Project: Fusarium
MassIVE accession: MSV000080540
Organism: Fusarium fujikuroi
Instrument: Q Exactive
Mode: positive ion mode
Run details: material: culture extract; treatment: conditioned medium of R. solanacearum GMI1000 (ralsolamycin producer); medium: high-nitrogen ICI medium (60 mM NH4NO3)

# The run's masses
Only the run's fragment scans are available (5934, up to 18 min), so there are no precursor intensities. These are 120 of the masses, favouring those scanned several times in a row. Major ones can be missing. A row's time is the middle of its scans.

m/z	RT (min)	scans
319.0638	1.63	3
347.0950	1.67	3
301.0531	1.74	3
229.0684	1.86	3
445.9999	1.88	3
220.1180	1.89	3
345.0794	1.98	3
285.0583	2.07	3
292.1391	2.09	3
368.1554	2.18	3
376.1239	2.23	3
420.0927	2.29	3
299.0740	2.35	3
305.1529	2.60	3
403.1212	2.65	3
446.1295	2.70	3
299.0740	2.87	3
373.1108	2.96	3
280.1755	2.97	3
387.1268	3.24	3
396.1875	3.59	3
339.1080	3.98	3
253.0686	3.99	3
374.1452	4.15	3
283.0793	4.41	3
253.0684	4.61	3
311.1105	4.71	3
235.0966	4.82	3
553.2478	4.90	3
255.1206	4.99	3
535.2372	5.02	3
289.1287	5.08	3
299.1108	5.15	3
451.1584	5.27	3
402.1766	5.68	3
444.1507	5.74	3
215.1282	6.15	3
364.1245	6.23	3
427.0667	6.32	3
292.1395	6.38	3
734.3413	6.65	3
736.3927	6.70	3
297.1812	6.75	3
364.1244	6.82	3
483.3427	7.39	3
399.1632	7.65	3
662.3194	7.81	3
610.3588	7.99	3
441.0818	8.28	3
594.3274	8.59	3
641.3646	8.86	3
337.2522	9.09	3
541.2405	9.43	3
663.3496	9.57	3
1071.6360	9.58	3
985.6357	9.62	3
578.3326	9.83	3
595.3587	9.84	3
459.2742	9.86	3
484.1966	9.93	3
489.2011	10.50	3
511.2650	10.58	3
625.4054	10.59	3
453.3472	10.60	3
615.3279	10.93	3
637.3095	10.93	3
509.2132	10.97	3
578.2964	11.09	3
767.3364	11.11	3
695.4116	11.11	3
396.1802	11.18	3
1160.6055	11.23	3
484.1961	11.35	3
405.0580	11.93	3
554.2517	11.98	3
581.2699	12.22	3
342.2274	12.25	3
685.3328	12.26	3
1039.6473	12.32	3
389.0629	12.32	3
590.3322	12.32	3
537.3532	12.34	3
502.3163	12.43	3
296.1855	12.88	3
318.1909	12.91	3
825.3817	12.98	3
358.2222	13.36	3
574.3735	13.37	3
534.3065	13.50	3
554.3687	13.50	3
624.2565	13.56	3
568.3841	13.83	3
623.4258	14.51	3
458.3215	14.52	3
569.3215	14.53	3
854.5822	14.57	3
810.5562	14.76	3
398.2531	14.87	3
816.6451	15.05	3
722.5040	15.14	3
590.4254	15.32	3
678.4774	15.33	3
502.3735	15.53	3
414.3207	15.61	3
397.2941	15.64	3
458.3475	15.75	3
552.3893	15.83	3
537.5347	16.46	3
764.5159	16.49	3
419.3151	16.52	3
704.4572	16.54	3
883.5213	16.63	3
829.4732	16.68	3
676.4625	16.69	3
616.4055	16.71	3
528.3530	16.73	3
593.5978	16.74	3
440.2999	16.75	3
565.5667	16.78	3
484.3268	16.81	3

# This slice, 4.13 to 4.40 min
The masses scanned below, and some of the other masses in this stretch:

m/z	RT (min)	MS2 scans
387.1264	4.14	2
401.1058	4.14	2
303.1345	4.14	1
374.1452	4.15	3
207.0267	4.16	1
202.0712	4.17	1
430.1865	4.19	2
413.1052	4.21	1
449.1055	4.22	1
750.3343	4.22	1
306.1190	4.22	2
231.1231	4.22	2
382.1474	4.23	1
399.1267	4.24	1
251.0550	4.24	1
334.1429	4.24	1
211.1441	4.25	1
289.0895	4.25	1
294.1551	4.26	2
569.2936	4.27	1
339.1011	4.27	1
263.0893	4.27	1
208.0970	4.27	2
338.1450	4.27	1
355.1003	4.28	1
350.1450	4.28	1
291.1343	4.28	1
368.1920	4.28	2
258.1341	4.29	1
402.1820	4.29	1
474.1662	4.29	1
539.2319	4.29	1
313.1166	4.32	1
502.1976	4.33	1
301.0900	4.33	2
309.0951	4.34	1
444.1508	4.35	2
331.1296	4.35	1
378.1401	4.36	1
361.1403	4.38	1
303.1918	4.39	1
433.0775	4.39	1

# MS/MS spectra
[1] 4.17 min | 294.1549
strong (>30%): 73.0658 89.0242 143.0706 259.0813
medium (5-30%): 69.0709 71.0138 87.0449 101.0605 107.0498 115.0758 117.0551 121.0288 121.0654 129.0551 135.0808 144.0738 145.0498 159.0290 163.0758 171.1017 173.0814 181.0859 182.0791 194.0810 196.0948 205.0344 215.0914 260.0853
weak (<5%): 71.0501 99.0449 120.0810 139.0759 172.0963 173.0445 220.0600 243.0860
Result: Ion C12H24NO7+, likely [M+NH4]+ of C12H20O7; structure open. A better scan would help confirm this. Estimated probability 0.76.
Peak formulas, by exact mass: m/z 69.0709 C5H9+ | m/z 71.0138 C3H3O2+ | m/z 71.0501 C4H7O+ | m/z 73.0658 C4H9O+ | m/z 87.0449 C4H7O2+ | m/z 89.0242 C3H5O3+ | m/z 99.0449 C5H7O2+ | m/z 101.0605 C5H9O2+ | m/z 107.0498 C7H7O+ | m/z 115.0758 C6H11O2+ | m/z 117.0551 C5H9O3+ | m/z 121.0288 C7H5O2+ | m/z 121.0654 C8H9O+ | m/z 129.0551 C6H9O3+ | m/z 135.0808 C9H11O+ | m/z 139.0759 C8H11O2+ | m/z 145.0498 C6H9O4+ | m/z 159.0290 C6H7O5+ | m/z 163.0758 C10H11O2+ | m/z 171.1017 C9H15O3+ | m/z 173.0814 C8H13O4+ | m/z 181.0859 C10H13O3+ | m/z 194.0810 C10H12NO3+ | m/z 215.0914 C10H15O5+

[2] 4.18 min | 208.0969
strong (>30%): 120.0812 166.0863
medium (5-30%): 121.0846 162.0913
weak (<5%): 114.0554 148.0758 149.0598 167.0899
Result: Neutral formula C11H13NO3 ([M+H]+); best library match N-acetylphenylalanine, SMILES CC(=O)NC(Cc1ccccc1)C(=O)O.
Peak formulas, by exact mass: m/z 120.0812 C8H10N+ phenylalanine immonium | m/z 149.0598 C9H9O2+ from *C(Cc1ccccc1)C(=O)O | m/z 162.0913 C10H12NO+ loss of CH2O2 | m/z 166.0863 C9H12NO2+ loss of C2H2O

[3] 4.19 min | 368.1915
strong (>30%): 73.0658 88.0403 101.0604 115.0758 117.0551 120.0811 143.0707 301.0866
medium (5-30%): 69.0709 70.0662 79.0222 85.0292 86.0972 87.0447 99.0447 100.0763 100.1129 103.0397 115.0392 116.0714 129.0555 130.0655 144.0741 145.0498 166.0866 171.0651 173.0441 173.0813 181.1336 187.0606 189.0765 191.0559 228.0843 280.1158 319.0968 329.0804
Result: Low-mass fragments fit 130.0655 C9H8N+, 129.0555 C6H9O3+, 120.0811 C8H10N+, 117.0551 C5H9O3+, 116.0714 C5H10NO2+, 115.0758 C6H11O2+, 115.0392 C5H7O3+, 103.0397 C4H7O3+, 101.0604 C5H9O2+, 100.1129 C6H14N+, 100.0763 C5H10NO+, 99.0447 C5H7O2+, 88.0403 C3H6NO2+, 87.0447 C4H7O2+, 86.0972 C5H12N+, 85.0292 C4H5O2+. Possible markers: 120.0811 (phenylalanine immonium), 86.0972 (leucine or isoleucine immonium).

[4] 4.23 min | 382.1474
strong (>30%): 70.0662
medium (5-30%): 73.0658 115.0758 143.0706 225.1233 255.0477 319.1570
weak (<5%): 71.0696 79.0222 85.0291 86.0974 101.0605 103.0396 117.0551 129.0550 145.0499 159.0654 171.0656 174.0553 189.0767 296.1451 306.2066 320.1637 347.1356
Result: Low-mass fragments fit 115.0758 C6H11O2+.

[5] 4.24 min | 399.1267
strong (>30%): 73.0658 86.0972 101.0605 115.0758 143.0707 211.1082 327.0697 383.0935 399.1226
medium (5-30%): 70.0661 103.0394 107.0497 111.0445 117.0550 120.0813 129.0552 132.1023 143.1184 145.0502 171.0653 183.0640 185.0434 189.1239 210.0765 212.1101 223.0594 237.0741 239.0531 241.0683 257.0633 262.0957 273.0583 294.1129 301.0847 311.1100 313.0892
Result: Losses from the precursor: C6H10O5 to 237.0741. Low-mass fragments fit 145.0502 C6H9O4+, 143.1184 C7H15N2O+, 132.1023 C6H14NO2+, 129.0552 C6H9O3+, 120.0813 C8H10N+, 117.0550 C5H9O3+, 115.0758 C6H11O2+, 111.0445 C6H7O2+, 107.0497 C7H7O+, 103.0394 C4H7O3+, 101.0605 C5H9O2+, 86.0972 C5H12N+. Possible markers: 86.0972 (leucine or isoleucine immonium).

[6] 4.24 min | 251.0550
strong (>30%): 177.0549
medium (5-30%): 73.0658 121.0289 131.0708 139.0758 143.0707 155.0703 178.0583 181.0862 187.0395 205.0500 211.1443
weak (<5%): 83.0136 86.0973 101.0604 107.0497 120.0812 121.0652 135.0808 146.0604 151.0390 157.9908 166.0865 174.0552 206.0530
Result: Ion C12H11O6+, likely [M+H]+ of C12H10O6; structure open. Estimated probability 0.97.
Peak formulas, by exact mass: m/z 121.0289 C7H5O2+ | m/z 135.0808 C9H11O+ | m/z 151.0390 C8H7O3+ | m/z 177.0549 C10H9O3+ loss of C2H2O3 | m/z 187.0395 C11H7O3+ loss of CH2O2 + H2O | m/z 205.0500 C11H9O4+ loss of CH2O2

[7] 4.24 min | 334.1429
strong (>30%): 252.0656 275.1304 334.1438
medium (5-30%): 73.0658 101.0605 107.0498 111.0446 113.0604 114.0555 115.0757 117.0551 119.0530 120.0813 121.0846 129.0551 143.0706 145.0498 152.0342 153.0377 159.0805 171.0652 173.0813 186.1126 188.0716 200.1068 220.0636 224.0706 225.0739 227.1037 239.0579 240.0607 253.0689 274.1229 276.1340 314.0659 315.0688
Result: Losses from the precursor: C2H4O2 to 274.1229. Candidate ion formulas, none certain: C21H20NO3+ 0.80. If C21H20NO3+: peaks explained: 274.1229 C19H16NO+, 252.0656 C15H10NO3+, 224.0706 C14H10NO2+, 200.1068 C13H14NO+, 188.0716 C11H10NO2+, 159.0805 C11H11O+, 152.0342 C7H6NO3+, 129.0551 C6H9O3+, 120.0813 C8H10N+, 117.0551 C5H9O3+, 115.0757 C6H11O2+, 114.0555 C5H8NO2+, 113.0604 C6H9O2+, 111.0446 C6H7O2+, 107.0498 C7H7O+, 101.0605 C5H9O2+, 73.0658 C4H9O+.

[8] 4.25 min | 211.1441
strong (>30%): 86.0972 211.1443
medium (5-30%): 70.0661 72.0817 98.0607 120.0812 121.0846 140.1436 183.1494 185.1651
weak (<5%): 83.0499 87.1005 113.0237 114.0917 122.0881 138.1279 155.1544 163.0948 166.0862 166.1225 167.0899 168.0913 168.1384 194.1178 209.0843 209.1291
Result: Likely Cyclo(proline-leucine), CC(C)CC1NC(=O)C2CCCN2C1=O or a close isomer (C11H18N2O2, [M+H]+). Estimated probability 0.80.
Ranked candidates for C11H18N2O2 [M+H]+: 44% Cyclo(proline-leucine), CC(C)CC1NC(=O)C2CCCN2C1=O | 6% CC(C)CC1C(=O)NC2CCCN2C1=O | 50% other
Peak formulas, by exact mass: m/z 70.0661 C4H8N+ | m/z 72.0817 C4H10N+ | m/z 86.0972 C5H12N+ | m/z 98.0607 C5H8NO+ | m/z 114.0917 C6H12NO+ loss of C5H7NO | m/z 120.0812 C8H10N+ loss of C3H9NO2 | m/z 140.1436 C9H18N+ loss of C2HNO2 | m/z 166.0862 C9H12NO2+ loss of C2H7N | m/z 168.1384 C10H18NO+ loss of HNCO | m/z 183.1494 C10H19N2O+ loss of CO | m/z 194.1178 C11H16NO2+ loss of NH3 | m/z 211.1443 C11H19N2O2+ (precursor)

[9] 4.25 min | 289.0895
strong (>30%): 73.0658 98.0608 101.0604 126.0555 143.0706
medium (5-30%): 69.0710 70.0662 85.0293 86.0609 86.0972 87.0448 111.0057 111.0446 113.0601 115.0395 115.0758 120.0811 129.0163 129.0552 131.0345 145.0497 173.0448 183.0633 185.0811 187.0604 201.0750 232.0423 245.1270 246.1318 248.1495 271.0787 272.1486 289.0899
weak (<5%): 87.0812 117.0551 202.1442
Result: Low-mass fragments fit 131.0345 C5H7O4+, 129.0552 C6H9O3+, 126.0555 C6H8NO2+, 115.0758 C6H11O2+, 115.0395 C5H7O3+, 113.0601 C6H9O2+, 111.0446 C6H7O2+, 101.0604 C5H9O2+, 98.0608 C5H8NO+, 87.0448 C4H7O2+, 86.0972 C5H12N+, 86.0609 C4H8NO+, 85.0293 C4H5O2+.

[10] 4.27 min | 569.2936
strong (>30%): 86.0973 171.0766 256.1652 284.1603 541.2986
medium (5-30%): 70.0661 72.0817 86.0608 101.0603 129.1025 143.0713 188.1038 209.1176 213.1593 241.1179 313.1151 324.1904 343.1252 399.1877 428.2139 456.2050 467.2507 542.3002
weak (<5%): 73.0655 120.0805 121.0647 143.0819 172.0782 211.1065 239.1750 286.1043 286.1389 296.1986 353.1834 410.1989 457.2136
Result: Low-mass fragments fit 171.0766 C7H11N2O3+, 129.1025 C6H13N2O+, 101.0603 C5H9O2+, 86.0973 C5H12N+, 86.0608 C4H8NO+, 72.0817 C4H10N+. Possible markers: 86.0973 (leucine or isoleucine immonium).

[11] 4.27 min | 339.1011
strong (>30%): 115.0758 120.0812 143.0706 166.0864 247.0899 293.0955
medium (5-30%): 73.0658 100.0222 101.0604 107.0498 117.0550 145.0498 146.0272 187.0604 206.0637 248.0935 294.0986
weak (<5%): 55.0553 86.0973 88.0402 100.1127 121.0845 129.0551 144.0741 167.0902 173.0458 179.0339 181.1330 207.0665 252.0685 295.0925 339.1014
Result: Candidate ion formulas, none certain: C15H19N2O5S+ 0.65. Top candidate: [M+H]+ of C15H18N2O5S. If C15H19N2O5S+: peaks explained: 293.0955 C14H17N2O3S+, 247.0899 C13H15N2OS+, 206.0637 C11H12NOS+, 187.0604 C8H11O5+, 166.0864 C9H12NO2+, 146.0272 C5H8NO2S+, 145.0498 C6H9O4+, 120.0812 C8H10N+, 117.0550 C5H9O3+, 115.0758 C6H11O2+, 107.0498 C7H7O+, 101.0604 C5H9O2+, 100.0222 C4H6NS+, 86.0973 C5H12N+, 73.0658 C4H9O+.

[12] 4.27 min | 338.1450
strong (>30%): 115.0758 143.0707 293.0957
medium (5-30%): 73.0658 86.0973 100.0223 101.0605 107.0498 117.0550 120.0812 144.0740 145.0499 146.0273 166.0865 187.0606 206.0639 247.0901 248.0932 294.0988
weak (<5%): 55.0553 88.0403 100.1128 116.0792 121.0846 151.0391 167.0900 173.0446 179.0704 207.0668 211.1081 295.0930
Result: Low-mass fragments fit 120.0812 C8H10N+, 117.0550 C5H9O3+, 115.0758 C6H11O2+, 107.0498 C7H7O+, 101.0605 C5H9O2+, 86.0973 C5H12N+. Possible markers: 120.0812 (phenylalanine immonium).

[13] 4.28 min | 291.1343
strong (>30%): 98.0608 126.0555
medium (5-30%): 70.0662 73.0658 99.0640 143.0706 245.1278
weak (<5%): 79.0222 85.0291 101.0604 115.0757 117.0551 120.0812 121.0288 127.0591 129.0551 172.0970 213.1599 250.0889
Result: Ion C15H19N2O4+, likely [M+H]+ of C15H18N2O4; structure open. Estimated probability 0.93. Likely class: Carboxylic acids and derivatives.
Ranked candidates for C15H18N2O4 [M+H]+: 13% O=CN1CCCC1C(=O)NC(Cc1ccccc1)C(=O)O (in silico) | 5% O=C(CN1CCCC1=O)NC(Cc1ccccc1)C(=O)O | 82% other
Peak formulas, by exact mass: m/z 70.0662 C4H8N+ | m/z 73.0658 C4H9O+ | m/z 98.0608 C5H8NO+ | m/z 101.0604 C5H9O2+ | m/z 117.0551 C5H9O3+ | m/z 126.0555 C6H8NO2+ | m/z 172.0970 C8H14NO3+

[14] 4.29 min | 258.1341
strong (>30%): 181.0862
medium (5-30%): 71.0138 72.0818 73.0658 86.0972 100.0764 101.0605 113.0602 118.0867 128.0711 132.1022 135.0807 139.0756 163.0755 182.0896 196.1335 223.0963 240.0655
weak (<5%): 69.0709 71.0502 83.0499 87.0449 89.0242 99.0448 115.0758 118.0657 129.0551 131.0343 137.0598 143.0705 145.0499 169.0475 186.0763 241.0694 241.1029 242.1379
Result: Ion formula C12H20NO5+; adduct and structure open. Estimated probability 0.96.
Peak formulas, by exact mass: m/z 71.0138 C3H3O2+ | m/z 73.0658 C4H9O+ | m/z 101.0605 C5H9O2+ | m/z 113.0602 C6H9O2+ | m/z 135.0807 C9H11O+ | m/z 139.0756 C8H11O2+ | m/z 163.0755 C10H11O2+ | m/z 181.0862 C10H13O3+ loss of C2H7NO2 | m/z 186.0763 C8H12NO4+ loss of C4H8O | m/z 196.1335 C11H18NO2+ loss of CH2O3 | m/z 223.0963 C12H15O4+ loss of H2O + NH3

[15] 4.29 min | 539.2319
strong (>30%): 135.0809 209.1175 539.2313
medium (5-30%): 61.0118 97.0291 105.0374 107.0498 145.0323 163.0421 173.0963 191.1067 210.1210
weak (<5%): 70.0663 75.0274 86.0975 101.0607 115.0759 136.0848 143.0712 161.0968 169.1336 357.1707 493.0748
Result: Low-mass fragments fit 135.0809 C9H11O+, 107.0498 C7H7O+, 97.0291 C5H5O2+.

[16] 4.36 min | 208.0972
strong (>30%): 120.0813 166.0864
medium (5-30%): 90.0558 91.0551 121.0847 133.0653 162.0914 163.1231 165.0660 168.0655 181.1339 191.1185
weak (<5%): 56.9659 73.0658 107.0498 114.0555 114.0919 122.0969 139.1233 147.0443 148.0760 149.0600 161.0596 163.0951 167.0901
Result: Best ion formula, uncertain: C11H14NO3+. Estimated probability 0.65.
Ranked candidates for C11H13NO3 [M+H]+: 10% phenylacetylalanine, CC(NC(=O)Cc1ccccc1)C(=O)O | 90% other
Peak formulas, by exact mass: m/z 73.0658 C4H9O+ | m/z 90.0558 C3H8NO2+ | m/z 91.0551 C7H7+ | m/z 120.0813 C8H10N+ loss of C3H4O3 | m/z 133.0653 C9H9O+ loss of C2H5NO2 | m/z 162.0914 C10H12NO+ loss of CH2O2 | m/z 166.0864 C9H12NO2+ loss of C2H2O | m/z 168.0655 C8H10NO3+ loss of C3H4

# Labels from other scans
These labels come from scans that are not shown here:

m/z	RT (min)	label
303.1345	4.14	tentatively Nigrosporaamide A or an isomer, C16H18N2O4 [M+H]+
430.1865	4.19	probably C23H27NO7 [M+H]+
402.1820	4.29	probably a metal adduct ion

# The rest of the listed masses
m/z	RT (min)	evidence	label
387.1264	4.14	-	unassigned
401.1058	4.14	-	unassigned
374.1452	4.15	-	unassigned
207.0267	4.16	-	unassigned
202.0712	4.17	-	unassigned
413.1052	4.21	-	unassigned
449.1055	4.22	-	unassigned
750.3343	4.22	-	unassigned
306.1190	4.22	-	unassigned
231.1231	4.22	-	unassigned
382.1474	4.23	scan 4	unassigned
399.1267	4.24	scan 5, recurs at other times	unassigned (perhaps background, or a peak's tail)
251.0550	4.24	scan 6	probably C12H10O6 [M+H]+
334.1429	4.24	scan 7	unassigned
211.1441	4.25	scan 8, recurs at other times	likely Cyclo(proline-leucine) or an isomer, C11H18N2O2 [M+H]+ (perhaps background, or a peak's tail)
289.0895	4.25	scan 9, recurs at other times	unassigned (perhaps background, or a peak's tail)
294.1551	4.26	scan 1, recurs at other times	probably C12H20O7 [M+NH4]+ (perhaps background, or a peak's tail)
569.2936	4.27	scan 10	unassigned
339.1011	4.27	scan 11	unassigned
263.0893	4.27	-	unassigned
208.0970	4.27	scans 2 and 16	putatively N-acetylphenylalanine, C11H13NO3 [M+H]+
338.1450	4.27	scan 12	unassigned
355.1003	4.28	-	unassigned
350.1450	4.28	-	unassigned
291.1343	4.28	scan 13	probably C15H18N2O4 [M+H]+
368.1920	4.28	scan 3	unassigned
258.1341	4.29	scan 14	C12H20NO5+
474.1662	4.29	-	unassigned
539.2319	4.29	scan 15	unassigned
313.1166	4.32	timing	probably [M+Na]+ of the molecule that gives 291.1343 (C15H18N2O4)
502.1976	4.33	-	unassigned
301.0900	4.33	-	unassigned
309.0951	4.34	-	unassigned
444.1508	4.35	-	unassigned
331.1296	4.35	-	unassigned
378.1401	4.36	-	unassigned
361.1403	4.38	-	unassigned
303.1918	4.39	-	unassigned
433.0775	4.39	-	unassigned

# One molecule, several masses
- At 4.28 min, 2 masses probably come from one molecule, C15H18N2O4: 291.1343 [M+H]+ and 313.1166 [M+Na]+.